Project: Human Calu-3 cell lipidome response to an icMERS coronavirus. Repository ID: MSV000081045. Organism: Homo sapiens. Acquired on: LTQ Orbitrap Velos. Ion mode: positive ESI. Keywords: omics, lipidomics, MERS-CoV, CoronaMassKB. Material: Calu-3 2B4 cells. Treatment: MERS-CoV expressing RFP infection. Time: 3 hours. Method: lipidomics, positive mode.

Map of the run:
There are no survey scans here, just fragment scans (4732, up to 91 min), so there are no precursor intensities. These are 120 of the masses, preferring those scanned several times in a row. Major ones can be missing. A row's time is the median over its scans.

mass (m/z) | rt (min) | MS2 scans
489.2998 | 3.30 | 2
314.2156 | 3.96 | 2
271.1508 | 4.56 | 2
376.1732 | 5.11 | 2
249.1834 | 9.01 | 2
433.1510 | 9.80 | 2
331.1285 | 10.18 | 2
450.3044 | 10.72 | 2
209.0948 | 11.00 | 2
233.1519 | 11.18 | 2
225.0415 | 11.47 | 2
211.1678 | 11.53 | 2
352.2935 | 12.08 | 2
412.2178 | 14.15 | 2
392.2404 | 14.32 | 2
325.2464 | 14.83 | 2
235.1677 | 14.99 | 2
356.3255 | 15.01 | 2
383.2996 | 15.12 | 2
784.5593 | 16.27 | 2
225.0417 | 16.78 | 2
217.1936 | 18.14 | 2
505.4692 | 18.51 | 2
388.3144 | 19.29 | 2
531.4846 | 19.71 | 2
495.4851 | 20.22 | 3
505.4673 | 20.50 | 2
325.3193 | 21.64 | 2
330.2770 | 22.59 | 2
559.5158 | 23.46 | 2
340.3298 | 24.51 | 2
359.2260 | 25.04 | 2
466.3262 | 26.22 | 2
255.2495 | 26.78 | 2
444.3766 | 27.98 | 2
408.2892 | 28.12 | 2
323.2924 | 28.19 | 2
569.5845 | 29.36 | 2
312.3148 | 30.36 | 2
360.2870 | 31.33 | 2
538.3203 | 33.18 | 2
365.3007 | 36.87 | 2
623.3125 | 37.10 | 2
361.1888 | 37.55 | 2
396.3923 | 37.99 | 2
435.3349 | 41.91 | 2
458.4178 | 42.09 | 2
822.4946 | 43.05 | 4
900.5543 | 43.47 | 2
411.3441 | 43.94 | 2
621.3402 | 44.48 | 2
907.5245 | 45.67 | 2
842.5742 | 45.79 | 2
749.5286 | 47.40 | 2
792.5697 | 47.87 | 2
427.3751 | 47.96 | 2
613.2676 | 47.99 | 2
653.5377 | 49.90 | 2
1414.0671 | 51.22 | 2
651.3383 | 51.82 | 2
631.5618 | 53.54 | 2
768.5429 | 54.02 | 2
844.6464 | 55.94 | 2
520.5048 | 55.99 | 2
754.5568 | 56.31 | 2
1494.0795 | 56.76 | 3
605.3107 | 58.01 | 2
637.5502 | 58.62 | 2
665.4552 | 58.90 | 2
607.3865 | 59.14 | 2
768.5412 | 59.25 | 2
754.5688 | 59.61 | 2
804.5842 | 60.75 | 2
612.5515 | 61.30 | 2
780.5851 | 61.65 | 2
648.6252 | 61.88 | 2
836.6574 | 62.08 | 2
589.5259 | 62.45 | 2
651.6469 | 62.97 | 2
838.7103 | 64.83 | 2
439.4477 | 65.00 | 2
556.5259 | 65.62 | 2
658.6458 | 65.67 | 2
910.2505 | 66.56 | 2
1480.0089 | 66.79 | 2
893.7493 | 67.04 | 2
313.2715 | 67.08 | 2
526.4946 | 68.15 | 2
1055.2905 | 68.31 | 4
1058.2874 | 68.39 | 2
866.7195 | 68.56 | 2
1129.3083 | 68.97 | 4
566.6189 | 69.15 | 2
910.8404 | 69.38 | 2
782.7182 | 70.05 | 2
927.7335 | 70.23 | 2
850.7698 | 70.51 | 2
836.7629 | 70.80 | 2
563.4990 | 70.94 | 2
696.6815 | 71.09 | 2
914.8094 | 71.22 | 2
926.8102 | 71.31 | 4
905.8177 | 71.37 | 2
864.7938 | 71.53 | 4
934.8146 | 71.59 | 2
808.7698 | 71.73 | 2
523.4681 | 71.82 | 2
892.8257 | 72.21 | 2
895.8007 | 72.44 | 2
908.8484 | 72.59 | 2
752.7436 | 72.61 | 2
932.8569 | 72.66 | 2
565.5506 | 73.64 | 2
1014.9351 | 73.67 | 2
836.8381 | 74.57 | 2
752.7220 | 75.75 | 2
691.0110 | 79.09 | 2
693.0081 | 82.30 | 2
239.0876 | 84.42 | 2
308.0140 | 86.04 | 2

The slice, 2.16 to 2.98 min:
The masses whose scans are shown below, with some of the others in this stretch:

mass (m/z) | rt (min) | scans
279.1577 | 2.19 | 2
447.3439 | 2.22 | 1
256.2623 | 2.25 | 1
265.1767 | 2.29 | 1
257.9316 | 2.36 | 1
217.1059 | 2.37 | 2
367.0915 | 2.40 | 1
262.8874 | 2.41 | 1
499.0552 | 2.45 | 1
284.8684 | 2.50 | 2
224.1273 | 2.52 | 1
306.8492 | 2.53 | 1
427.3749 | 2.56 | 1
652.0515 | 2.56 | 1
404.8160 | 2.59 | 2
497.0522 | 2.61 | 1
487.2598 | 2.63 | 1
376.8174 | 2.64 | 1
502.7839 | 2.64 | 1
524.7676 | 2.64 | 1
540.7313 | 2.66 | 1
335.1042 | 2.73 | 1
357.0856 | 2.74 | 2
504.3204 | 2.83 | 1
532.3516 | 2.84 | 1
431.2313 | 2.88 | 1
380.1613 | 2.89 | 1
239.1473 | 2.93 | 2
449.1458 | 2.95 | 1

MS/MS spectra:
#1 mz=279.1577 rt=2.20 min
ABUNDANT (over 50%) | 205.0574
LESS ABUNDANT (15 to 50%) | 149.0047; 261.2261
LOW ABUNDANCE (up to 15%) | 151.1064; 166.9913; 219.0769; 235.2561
Composition C16H23O4+; not identified further. A better scan would help confirm this. Much of the strong signal is not assigned to this ion.

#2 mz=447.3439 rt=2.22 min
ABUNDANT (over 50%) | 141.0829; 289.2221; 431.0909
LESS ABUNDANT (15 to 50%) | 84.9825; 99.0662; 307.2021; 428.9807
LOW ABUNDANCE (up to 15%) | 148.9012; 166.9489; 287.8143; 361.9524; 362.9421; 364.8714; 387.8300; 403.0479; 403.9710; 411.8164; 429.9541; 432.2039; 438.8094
Ion formula probably C28H47O4+. A better scan would help confirm this. Much of the strong signal is not assigned to this ion.

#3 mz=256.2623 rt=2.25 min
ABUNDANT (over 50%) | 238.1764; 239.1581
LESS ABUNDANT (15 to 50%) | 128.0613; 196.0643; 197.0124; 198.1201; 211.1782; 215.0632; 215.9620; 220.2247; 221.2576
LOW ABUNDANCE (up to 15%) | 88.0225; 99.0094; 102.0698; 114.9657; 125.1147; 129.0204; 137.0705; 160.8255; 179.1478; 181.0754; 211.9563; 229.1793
Ion formula probably C16H34NO+. A better scan would help confirm this. Much of the strong signal is not assigned to this ion.

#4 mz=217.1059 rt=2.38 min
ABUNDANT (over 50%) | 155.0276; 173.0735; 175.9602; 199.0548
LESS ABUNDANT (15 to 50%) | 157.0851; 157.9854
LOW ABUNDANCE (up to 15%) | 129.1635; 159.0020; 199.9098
Mass differences fit C2H4O2 to 157.0851.

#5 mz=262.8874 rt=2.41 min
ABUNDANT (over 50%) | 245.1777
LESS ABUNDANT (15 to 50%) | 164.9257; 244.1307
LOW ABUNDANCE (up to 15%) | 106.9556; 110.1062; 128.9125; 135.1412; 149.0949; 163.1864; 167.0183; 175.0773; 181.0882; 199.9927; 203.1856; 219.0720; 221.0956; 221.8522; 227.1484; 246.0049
Reads as inorganic or metal-containing ion. A better scan would help confirm this.

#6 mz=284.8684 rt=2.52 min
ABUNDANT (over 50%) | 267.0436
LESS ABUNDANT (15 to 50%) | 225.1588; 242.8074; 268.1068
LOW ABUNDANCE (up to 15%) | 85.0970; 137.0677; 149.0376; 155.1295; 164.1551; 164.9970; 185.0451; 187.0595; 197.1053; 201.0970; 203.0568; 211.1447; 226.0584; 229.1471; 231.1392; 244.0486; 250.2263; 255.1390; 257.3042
Reads as inorganic or metal-containing ion. A better scan would help confirm this.

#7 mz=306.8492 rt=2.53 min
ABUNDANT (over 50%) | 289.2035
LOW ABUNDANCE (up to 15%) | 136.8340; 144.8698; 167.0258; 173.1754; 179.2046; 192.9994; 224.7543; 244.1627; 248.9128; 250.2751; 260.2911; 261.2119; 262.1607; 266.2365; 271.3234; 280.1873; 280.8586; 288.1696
Reads as inorganic or metal-containing ion. A better scan would help confirm this.

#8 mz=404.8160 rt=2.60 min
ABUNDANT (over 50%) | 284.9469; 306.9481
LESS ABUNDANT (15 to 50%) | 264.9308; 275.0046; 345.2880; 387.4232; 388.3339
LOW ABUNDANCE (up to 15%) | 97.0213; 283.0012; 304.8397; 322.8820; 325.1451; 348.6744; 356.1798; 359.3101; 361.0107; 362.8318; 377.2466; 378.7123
Reads as inorganic or metal-containing ion. A better scan would help confirm this.

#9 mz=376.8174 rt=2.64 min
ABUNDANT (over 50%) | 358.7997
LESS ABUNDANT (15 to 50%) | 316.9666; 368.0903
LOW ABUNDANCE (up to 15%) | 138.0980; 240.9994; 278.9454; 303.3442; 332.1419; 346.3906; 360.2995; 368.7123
Reads as inorganic or metal-containing ion. A better scan would help confirm this.

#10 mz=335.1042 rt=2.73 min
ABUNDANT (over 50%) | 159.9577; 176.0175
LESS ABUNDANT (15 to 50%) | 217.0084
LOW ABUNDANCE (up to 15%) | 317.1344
Ion formula probably C16H19N2O4S+. A better scan would help confirm this.
Peak formulas, by exact mass: 159.9577 = C3N2O4S+•
Possible structures for C16H18N2O4S [M+H]+ (probability): Penicillin G, CC1(C)SC2C(NC(=O)Cc3ccccc3)C(=O)N2C1C(=O)O (0.12) | other (0.88)

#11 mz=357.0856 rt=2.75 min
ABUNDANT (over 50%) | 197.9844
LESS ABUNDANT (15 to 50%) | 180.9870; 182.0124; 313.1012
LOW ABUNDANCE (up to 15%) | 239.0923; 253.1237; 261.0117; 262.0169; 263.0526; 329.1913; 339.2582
Likely Penicillin G, CC1(C)SC2C(NC(=O)Cc3ccccc3)C(=O)N2C1C(=O)O or a close isomer (C16H18N2O4S, [M+Na]+). Likely class: Peptidomimetics. A better scan would help confirm this.
Peak formulas, by exact mass: 262.0169 = C12H8NO4S+ (loss of C4H10NNa) | 197.9844 = C7H4NO4S+ (loss of C9H14NNa)

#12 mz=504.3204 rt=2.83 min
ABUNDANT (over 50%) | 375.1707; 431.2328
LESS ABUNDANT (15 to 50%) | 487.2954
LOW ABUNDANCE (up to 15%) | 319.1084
Ion formula probably C29H47NO4P+.
Peak formulas, by exact mass: 487.2954 = C29H44O4P+ (loss of NH3) | 431.2328 = C25H36O4P+ (loss of C4H11N) | 375.1707 = C21H28O4P+ (loss of C8H19N) | 319.1084 = C17H20O4P+ (loss of C12H27N)
Possible structures for C29H43O4P [M+NH4]+ (probability): CC(C)(C)c1cc2c(c(C(C)(C)C)c1)OP(=O)(O)Oc1c(cc(C(C)(C)C)cc1C(C)(C)C)C2 (0.47) | other (0.53)

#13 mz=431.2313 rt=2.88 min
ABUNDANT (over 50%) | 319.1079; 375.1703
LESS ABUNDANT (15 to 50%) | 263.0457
Mass differences fit C4H8 to 375.1703. Ranked ion formulas (unconfirmed): C25H36O4P+, score 0.50; C22H36N2NaO3S+, score 0.13. The first would be C25H35O4P as [M+H]+. Assuming C25H36O4P+: fragment formulas: 375.1703 C21H28O4P+, 319.1079 C17H20O4P+, 263.0457 C13H12O4P+.

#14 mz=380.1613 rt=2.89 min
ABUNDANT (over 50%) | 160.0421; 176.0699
Ion formula probably C18H26N3O4S+. A better scan would help confirm this.
Peak formulas, by exact mass: 176.0699 = C10H10NO2+ | 160.0421 = C6H10NO2S+

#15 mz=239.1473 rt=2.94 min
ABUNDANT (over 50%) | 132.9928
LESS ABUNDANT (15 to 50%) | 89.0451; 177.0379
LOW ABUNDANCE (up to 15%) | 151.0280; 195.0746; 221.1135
Composition C10H23O6+; not identified further. A better scan would help confirm this. Much of the strong signal is not assigned to this ion.

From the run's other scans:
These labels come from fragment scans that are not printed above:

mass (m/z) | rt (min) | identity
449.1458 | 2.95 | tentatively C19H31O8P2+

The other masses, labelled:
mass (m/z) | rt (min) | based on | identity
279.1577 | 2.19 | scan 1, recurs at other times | probably C16H23O4+ (the spectrum may be mixed) (perhaps background, or a peak's tail)
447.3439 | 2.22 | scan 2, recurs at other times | tentatively C28H47O4+ (the spectrum may be mixed) (perhaps background, or a peak's tail)
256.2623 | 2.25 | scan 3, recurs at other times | tentatively C16H34NO+ (the spectrum may be mixed) (perhaps background, or a peak's tail)
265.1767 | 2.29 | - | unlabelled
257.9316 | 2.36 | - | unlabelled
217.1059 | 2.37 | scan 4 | unlabelled
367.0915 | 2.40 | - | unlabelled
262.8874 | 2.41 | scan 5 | probably an inorganic or metal-containing ion
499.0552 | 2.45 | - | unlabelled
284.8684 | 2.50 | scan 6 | probably an inorganic or metal-containing ion
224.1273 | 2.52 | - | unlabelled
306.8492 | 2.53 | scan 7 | probably an inorganic or metal-containing ion
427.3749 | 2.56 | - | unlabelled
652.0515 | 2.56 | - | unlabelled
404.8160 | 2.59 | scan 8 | probably an inorganic or metal-containing ion
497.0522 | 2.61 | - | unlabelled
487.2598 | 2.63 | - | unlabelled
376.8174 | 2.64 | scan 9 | probably an inorganic or metal-containing ion
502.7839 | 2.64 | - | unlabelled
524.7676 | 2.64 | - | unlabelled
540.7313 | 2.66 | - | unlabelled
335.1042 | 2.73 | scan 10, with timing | probably [M+H]+ of the molecule that gives 357.0856 (likely Penicillin G or an isomer)
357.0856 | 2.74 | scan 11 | likely Penicillin G or an isomer, C16H18N2O4S [M+Na]+
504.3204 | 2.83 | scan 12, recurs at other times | tentatively C29H47NO4P+ (perhaps background, or a peak's tail)
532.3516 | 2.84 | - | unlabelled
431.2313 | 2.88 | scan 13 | unlabelled
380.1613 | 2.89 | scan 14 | tentatively C18H26N3O4S+
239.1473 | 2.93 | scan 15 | probably C10H23O6+ (the spectrum may be mixed)

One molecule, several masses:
- At 2.74 min, 2 masses probably come from one molecule, likely Penicillin G or an isomer (C16H18N2O4S): 357.0856 [M+Na]+ and 335.1042 [M+H]+.